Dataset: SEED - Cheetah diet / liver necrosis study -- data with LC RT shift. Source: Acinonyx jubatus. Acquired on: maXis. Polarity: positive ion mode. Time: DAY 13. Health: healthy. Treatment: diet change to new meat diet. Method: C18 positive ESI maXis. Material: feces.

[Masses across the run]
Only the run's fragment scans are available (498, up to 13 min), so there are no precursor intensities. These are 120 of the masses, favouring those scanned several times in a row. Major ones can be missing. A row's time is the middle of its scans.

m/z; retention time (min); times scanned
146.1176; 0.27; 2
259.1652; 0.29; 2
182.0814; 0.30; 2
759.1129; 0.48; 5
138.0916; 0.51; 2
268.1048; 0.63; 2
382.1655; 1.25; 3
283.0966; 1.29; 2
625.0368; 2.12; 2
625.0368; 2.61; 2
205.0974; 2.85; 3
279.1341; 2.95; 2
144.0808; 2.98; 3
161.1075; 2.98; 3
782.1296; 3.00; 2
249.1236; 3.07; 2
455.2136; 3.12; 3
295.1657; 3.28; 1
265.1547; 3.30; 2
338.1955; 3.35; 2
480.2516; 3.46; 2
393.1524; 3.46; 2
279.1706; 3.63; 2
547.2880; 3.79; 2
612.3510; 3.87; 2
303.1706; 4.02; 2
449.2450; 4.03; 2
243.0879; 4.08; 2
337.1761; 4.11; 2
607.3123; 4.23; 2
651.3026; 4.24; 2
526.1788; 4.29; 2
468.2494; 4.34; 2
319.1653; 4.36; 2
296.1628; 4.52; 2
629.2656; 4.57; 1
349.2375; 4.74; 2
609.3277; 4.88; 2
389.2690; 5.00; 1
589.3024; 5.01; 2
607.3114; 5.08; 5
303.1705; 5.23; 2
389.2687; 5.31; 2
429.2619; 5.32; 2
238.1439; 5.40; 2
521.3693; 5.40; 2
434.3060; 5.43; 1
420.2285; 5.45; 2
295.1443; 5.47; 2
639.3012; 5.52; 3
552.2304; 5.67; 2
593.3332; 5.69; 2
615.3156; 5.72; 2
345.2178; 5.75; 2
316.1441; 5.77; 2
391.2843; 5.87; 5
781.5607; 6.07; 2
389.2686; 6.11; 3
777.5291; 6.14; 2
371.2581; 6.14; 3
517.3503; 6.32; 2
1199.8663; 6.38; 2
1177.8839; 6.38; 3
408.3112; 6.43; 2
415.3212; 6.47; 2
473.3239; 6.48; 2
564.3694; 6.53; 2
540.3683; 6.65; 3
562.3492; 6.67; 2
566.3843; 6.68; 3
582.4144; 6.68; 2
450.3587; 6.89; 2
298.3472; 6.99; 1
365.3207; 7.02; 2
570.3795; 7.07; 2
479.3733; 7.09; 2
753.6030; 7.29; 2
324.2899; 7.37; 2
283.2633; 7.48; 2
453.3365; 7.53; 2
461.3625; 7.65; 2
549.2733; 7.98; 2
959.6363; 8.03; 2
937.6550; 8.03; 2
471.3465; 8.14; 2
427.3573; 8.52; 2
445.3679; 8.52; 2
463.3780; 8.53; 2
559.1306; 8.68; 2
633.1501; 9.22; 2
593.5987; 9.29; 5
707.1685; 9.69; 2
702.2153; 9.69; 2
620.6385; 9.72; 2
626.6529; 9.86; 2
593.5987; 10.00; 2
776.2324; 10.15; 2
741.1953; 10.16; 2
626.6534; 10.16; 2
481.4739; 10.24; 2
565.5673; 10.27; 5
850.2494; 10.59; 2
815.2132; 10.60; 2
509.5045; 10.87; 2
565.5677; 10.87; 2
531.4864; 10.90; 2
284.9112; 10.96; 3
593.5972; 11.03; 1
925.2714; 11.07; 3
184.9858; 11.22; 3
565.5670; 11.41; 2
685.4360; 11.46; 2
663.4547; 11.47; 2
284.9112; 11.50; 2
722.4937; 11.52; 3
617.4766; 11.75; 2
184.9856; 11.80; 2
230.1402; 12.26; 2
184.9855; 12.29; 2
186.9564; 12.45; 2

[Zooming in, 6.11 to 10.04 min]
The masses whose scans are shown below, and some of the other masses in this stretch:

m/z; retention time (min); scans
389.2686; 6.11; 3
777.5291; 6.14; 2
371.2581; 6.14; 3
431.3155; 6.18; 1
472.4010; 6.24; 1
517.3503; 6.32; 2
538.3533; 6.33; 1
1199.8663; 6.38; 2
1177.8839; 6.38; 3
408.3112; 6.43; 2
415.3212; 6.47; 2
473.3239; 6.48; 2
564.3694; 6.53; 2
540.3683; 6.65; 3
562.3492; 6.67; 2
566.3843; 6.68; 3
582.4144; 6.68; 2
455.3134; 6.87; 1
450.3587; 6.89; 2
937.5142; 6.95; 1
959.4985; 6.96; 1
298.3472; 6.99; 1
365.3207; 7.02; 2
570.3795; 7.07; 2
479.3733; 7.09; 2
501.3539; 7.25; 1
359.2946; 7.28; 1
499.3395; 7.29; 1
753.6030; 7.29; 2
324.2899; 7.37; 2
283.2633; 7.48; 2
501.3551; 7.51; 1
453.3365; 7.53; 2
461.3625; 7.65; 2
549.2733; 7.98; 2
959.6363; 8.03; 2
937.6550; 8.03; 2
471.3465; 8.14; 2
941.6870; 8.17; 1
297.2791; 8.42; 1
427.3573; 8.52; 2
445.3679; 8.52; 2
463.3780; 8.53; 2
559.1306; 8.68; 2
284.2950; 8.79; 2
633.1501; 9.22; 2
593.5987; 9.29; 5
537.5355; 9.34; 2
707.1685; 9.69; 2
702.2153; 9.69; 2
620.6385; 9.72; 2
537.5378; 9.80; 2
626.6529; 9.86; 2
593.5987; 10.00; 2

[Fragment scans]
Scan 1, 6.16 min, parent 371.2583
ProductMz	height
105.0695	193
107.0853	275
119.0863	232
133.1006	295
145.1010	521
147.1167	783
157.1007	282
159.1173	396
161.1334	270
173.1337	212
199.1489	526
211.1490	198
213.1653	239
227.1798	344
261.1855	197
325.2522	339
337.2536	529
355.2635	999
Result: The ion is C24H35O3+. Class: Steroids and steroid derivatives.
Peak formulas, by exact mass: 105.0695 C8H9+ | 107.0853 C8H11+ | 119.0863 C9H11+ | 133.1006 C10H13+ | 145.1010 C11H13+ | 147.1167 C11H15+ | 157.1007 C12H13+ | 159.1173 C12H15+ | 161.1334 C12H17+ | 199.1489 C15H19+ loss of C9H16O3 | 211.1490 C16H19+ loss of C8H16O3 | 227.1798 C17H23+ loss of C7H12O3 | 261.1855 C17H25O2+ loss of C7H10O | 325.2522 C23H33O+ loss of CH2O2

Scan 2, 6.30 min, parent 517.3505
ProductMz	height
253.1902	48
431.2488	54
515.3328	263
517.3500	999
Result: Best ion formula, uncertain: C29H50NaO6+. A better scan would help confirm this.

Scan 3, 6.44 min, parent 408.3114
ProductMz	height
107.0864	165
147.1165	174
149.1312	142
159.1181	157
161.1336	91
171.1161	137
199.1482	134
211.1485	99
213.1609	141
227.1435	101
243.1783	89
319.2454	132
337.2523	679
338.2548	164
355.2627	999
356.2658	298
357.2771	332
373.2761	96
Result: Tentatively 7alpha-hydroxy-3-oxo-5beta-cholan-24-oate, CC(CCC(=O)O)C1CCC2C3C(O)CC4CC(=O)CCC4(C)C3CCC12C or a related isomer (C24H38O4, [M+NH4]+). Class: Steroids and steroid derivatives. A better scan would help confirm this.
Peak formulas, by exact mass: 107.0864 C8H11+ | 147.1165 C11H15+ | 171.1161 C13H15+ | 199.1482 C15H19+ | 211.1485 C16H19+ | 337.2523 C24H33O+ | 355.2627 C24H35O2+ loss of 2 H2O + NH3

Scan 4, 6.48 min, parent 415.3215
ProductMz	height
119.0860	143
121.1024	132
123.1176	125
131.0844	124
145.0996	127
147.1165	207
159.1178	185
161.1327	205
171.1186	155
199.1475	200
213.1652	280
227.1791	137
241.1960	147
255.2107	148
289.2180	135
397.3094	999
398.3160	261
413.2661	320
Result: The ion is C27H43O3+. A better scan would help confirm this.
Peak formulas, by exact mass: 119.0860 C9H11+ | 123.1176 C9H15+ | 147.1165 C11H15+ | 159.1178 C12H15+ | 161.1327 C12H17+ | 199.1475 C15H19+ | 227.1791 C17H23+ loss of C10H20O3 | 241.1960 C18H25+ loss of C9H18O3 | 255.2107 C19H27+ loss of C8H16O3 | 397.3094 C27H41O2+ loss of H2O

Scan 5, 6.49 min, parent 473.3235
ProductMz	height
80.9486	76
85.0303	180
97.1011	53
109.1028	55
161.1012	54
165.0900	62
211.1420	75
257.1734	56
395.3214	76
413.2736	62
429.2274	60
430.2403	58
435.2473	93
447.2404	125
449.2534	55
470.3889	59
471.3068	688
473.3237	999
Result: The ion is C27H46NaO5+. A better scan would help confirm this.

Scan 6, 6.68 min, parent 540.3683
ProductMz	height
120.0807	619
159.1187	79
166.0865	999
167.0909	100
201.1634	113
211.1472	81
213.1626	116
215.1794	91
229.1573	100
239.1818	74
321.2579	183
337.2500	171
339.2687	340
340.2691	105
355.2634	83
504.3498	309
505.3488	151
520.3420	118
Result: Likely Phe-DCA, CC(CCC(=O)NC(Cc1ccccc1)C(=O)O)C1CCC2C3CCC4CC(O)CCC4(C)C3CC(O)C12C (C33H49NO5, [M+H]+). Class: Steroids and steroid derivatives.
Peak formulas, by exact mass: 120.0807 C8H10N+ phenylalanine immonium | 166.0865 C9H12NO2+ (*NC(Cc1ccccc1)C(=O)O) | 201.1634 C15H21+ | 215.1794 C16H23+ | 321.2579 C24H33+ | 339.2687 C24H35O+ | 355.2634 C24H35O2+ loss of C9H15NO3
Possible structures for C33H49NO5 [M+H]+ (probability): Phe-DCA, CC(CCC(=O)NC(Cc1ccccc1)C(=O)O)C1CCC2C3CCC4CC(O)CCC4(C)C3CC(O)C12C: 0.71 | Phenylalanine conjugated chenodeoxycholic acid, CC(CCC(=O)NC(Cc1ccccc1)C(=O)O)C1CCC2C3C(O)CC4CC(O)CCC4(C)C3CCC12C: 0.04 | something else: 0.25

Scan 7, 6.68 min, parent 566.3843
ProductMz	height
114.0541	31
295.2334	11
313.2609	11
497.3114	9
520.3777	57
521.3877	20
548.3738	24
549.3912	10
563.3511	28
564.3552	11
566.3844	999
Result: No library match. No confident formula. Losses from the precursor: H2O to 548.3738, CH2O2 to 520.3777.

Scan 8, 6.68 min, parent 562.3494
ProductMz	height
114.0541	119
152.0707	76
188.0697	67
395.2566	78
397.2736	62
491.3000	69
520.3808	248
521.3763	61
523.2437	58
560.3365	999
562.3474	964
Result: Appears at about the same time as scan 6, and together they fit one molecule, C33H49NO5, as [M+H]+ there and [M+Na]+ here. So this ion is probably C33H49NNaO5+.

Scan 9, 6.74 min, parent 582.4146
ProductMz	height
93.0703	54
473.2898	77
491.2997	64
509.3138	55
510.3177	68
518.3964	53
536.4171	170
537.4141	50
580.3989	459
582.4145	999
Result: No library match. Tentative formulas, best first: C29H61NO8P+, score 0.27. Low-mass fragments fit 93.0703 C7H9+.

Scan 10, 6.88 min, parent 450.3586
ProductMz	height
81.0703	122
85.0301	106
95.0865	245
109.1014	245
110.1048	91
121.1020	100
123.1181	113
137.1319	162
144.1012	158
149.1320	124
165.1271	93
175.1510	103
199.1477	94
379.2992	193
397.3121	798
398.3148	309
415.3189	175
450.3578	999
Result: Best ion formula, uncertain: C27H48NO4+.

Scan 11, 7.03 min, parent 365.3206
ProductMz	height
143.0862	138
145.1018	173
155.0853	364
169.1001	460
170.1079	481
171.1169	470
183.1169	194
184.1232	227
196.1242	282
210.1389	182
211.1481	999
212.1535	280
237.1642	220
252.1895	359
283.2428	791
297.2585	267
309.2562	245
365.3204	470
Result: Best ion formula, uncertain: C27H41+.
Peak formulas, by exact mass: 143.0862 C11H11+ | 145.1018 C11H13+ | 155.0853 C12H11+ | 171.1169 C13H15+ loss of C14H26 | 183.1169 C14H15+ loss of C13H26 | 196.1242 C15H16+• | 211.1481 C16H19+ loss of C11H22 | 237.1642 C18H21+ loss of C9H20 | 283.2428 C21H31+ loss of C6H10 | 297.2585 C22H33+ loss of C5H8 | 365.3204 C27H41+ (precursor)
Possible structures (probability): Cc1cc2c(c3c1C(C(C)CCCC(C)C)CC3)CCC1CC(O)CCC21C as [M+H-H2O]+: 0.09 | Cc1c2c(cc3c1CCC1(C)C3CCC1C(C)CCCC(C)C)C=CCC2 as [M+H]+: 0.05 | something else: 0.86

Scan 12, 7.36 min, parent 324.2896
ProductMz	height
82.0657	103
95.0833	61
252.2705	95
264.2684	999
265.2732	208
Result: Likely the lipid Cer 20:1;O2 (C20H39NO3, [M+H-H2O]+).
Peak formulas, by exact mass: 82.0657 C5H8N+ | 264.2684 C18H34N+ loss of C2H4O2

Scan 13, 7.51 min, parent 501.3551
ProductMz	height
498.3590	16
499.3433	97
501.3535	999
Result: Best ion formula, uncertain: C29H50NaO5+. A better scan would help confirm this.

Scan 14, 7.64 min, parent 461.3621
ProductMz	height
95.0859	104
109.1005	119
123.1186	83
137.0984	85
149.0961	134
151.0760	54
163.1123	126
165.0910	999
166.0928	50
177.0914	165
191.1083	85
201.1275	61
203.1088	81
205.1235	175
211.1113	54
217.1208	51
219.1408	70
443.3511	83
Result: Likely formula C29H48O4 ([M+H]+, ion C29H49O4+). Class: Prenol lipids.
Peak formulas, by exact mass: 95.0859 C7H11+ | 109.1005 C8H13+ | 149.0961 C10H13O+ | 151.0760 C9H11O2+ | 163.1123 C11H15O+ | 165.0910 C10H13O2+ | 177.0914 C11H13O2+ | 201.1275 C14H17O+ | 211.1113 C15H15O+ | 443.3511 C29H47O3+ loss of H2O
Possible structures for C29H48O4 [M+H]+ (probability): 13'-carboxy-alpha-tocopherol, Cc1c(C)c2c(c(C)c1O)CCC(C)(CCCC(C)CCCC(C)CCCC(C)C(=O)O)O2: 0.47 | Cc1c(O)cc2c(c1C)OC(C)(CCCC(C)C(CCC(C)CCCC(C)C)C(=O)O)CC2: 0.05 | something else: 0.48

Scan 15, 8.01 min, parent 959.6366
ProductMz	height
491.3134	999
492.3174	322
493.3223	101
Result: Best ion formula, uncertain: C60H88NaO8+.
Peak formulas, by exact mass: 491.3134 C30H44NaO4+

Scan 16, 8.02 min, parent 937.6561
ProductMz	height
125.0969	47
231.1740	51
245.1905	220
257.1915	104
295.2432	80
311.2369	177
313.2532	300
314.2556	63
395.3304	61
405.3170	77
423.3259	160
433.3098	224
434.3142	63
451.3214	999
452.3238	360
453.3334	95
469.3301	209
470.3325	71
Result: Best ion formula, uncertain: C60H89O8+.
Peak formulas, by exact mass: 125.0969 C8H13O+ | 231.1740 C16H23O+ | 245.1905 C17H25O+ | 295.2432 C22H31+ | 311.2369 C22H31O+ | 313.2532 C22H33O+ | 395.3304 C28H43O+ | 405.3170 C29H41O+ | 423.3259 C29H43O2+ | 433.3098 C30H41O2+ | 451.3214 C30H43O3+ | 469.3301 C30H45O4+

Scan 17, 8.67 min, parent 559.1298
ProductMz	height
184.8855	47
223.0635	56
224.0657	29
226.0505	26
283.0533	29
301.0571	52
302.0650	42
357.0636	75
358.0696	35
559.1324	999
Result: Reads as siloxane background ion. A better scan would help confirm this.

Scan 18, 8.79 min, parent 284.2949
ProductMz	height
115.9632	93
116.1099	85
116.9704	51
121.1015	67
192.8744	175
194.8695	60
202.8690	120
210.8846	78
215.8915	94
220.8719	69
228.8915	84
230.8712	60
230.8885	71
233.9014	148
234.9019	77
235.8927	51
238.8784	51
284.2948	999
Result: Reads as inorganic or metal-containing ion.

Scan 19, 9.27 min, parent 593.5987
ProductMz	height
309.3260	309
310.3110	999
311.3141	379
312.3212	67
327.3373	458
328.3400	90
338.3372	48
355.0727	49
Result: [M+H]+ of C38H76N2O2; probably CCCCCCCCCCCCCCCCCC(=O)NCCNC(=O)CCCCCCCCCCCCCCCCC or a near isomer. Class: Fatty Acyls.
Peak formulas, by exact mass: 309.3260 C20H41N2+ | 310.3110 C20H40NO+ | 327.3373 C20H43N2O+

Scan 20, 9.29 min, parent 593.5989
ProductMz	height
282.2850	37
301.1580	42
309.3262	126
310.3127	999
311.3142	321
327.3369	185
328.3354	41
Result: Best ion formula, uncertain: C38H77N2O2+. This spectrum alone may not be enough to confirm it.

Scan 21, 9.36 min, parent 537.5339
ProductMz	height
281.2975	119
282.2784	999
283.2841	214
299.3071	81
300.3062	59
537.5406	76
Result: Tentatively N-[2-(hexadecanoylamino)ethyl]hexadecanamide, CCCCCCCCCCCCCCCC(=O)NCCNC(=O)CCCCCCCCCCCCCCC or a related isomer (C34H68N2O2, [M+H]+). Class: Fatty Acyls.
Peak formulas, by exact mass: 282.2784 C18H36NO+ | 299.3071 C18H39N2O+ | 537.5406 C34H69N2O2+ (precursor)

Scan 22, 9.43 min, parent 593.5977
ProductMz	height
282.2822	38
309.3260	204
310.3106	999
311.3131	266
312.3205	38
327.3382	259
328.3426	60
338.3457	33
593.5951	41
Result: [M+H]+ of C38H76N2O2; probably CCCCCCCCCCCCCCCCCC(=O)NCCNC(=O)CCCCCCCCCCCCCCCCC or a near isomer. Class: Fatty Acyls.
Peak formulas, by exact mass: 309.3260 C20H41N2+ | 310.3106 C20H40NO+ | 327.3382 C20H43N2O+ | 593.5951 C38H77N2O2+ (precursor)

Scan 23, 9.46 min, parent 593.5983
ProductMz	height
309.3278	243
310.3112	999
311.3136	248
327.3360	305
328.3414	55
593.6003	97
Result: [M+H]+ of C38H76N2O2; probably CCCCCCCCCCCCCCCCCC(=O)NCCNC(=O)CCCCCCCCCCCCCCCCC or a near isomer. Class: Fatty Acyls.
Peak formulas, by exact mass: 309.3278 C20H41N2+ | 310.3112 C20H40NO+ | 327.3360 C20H43N2O+ | 593.6003 C38H77N2O2+ (precursor)

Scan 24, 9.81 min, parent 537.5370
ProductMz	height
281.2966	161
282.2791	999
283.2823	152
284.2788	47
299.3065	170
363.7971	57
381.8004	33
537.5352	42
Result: Tentatively N-[2-(hexadecanoylamino)ethyl]hexadecanamide, CCCCCCCCCCCCCCCC(=O)NCCNC(=O)CCCCCCCCCCCCCCC or a related isomer (C34H68N2O2, [M+H]+).
Peak formulas, by exact mass: 282.2791 C18H36NO+ | 299.3065 C18H39N2O+ | 537.5352 C34H69N2O2+ (precursor)

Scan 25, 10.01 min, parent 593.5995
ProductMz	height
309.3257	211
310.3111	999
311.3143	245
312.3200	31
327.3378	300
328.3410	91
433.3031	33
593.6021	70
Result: [M+H]+ of C38H76N2O2; probably CCCCCCCCCCCCCCCCCC(=O)NCCNC(=O)CCCCCCCCCCCCCCCCC or a near isomer. Class: Fatty Acyls.
Peak formulas, by exact mass: 309.3257 C20H41N2+ | 310.3111 C20H40NO+ | 327.3378 C20H43N2O+ | 593.6021 C38H77N2O2+ (precursor)

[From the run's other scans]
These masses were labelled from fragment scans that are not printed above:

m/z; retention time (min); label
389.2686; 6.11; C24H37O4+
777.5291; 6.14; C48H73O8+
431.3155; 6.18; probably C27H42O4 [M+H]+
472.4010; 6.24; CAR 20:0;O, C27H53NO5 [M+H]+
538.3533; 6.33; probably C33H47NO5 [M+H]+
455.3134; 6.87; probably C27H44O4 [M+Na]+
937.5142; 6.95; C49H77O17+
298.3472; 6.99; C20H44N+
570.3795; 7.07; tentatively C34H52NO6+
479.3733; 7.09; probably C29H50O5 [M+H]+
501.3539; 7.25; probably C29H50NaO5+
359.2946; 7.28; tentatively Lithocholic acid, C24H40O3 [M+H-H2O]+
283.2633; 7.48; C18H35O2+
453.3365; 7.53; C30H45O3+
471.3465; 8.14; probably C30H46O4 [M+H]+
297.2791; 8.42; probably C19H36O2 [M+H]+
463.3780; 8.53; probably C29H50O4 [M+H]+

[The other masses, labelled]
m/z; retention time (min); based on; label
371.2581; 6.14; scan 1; C24H35O3+
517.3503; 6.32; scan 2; tentatively C29H50NaO6+
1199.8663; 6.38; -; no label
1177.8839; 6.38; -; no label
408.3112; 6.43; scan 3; tentatively 7alpha-hydroxy-3-oxo-5beta-cholan-24-oate or an isomer, C24H38O4 [M+NH4]+
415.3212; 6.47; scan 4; probably C27H43O3+
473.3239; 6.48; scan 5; probably C27H46NaO5+
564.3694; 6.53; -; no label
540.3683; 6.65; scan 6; likely Phe-DCA, C33H49NO5 [M+H]+
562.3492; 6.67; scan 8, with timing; probably [M+Na]+ of the molecule that gives 540.3683 (likely Phe-DCA)
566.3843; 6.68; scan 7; no label
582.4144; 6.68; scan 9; no label
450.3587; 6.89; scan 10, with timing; probably [M+NH4]+ of the molecule that gives 455.3134 (C27H44O4)
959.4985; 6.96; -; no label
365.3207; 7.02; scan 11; tentatively C27H41+
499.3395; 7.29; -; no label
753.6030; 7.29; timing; probably [2M+H]+ of the molecule that gives 359.2946 (tentatively Lithocholic acid)
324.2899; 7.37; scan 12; likely Cer 20:1;O2, C20H39NO3 [M+H-H2O]+
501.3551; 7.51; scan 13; tentatively C29H50NaO5+
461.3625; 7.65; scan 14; probably C29H48O4 [M+H]+
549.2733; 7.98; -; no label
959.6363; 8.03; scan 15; tentatively C60H88NaO8+
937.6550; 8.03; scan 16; tentatively C60H89O8+
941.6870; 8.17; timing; probably [2M+H]+ of the molecule that gives 471.3465 (C30H46O4)
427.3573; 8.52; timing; probably [M+H-2H2O]+ of the molecule that gives 463.3780 (C29H50O4)
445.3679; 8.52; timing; probably [M+H-H2O]+ of the molecule that gives 463.3780 (C29H50O4)
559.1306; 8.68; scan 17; probably a siloxane background ion
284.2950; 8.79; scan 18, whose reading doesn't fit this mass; no label
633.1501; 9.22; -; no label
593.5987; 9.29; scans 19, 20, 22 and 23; likely CCCCCCCCCCCCCCCCCC(=O)NCCNC(=O)CCCCCCCCCCCCCCCCC or an isomer, C38H76N2O2 [M+H]+, usually a lab contaminant
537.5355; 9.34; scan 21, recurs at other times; tentatively N-[2-(hexadecanoylamino)ethyl]hexadecanamide or an isomer, C34H68N2O2 [M+H]+, usually a lab contaminant (perhaps background, or a peak's tail)
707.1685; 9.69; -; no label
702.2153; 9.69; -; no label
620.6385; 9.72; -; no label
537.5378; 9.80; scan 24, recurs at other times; tentatively N-[2-(hexadecanoylamino)ethyl]hexadecanamide or an isomer, C34H68N2O2 [M+H]+, usually a lab contaminant (perhaps background, or a peak's tail)
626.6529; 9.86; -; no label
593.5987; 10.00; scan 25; likely CCCCCCCCCCCCCCCCCC(=O)NCCNC(=O)CCCCCCCCCCCCCCCCC or an isomer, C38H76N2O2 [M+H]+, usually a lab contaminant

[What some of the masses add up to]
- At 6.65 min, 2 masses probably come from one molecule, likely Phe-DCA (C33H49NO5): 540.3683 [M+H]+ and 562.3492 [M+Na]+.
- At 6.87 min, 2 masses probably come from one molecule, C27H44O4: 455.3134 [M+Na]+ and 450.3587 [M+NH4]+.
- At 7.28 min, 2 masses probably come from one molecule, tentatively Lithocholic acid (C24H40O3): 359.2946 [M+H-H2O]+ and 753.6030 [2M+H]+.
- At 8.14 min, 2 masses probably come from one molecule, C30H46O4: 471.3465 [M+H]+ and 941.6870 [2M+H]+.
- At 8.53 min, 3 masses probably come from one molecule, C29H50O4: 463.3780 [M+H]+, 445.3679 [M+H-H2O]+ and 427.3573 [M+H-2H2O]+.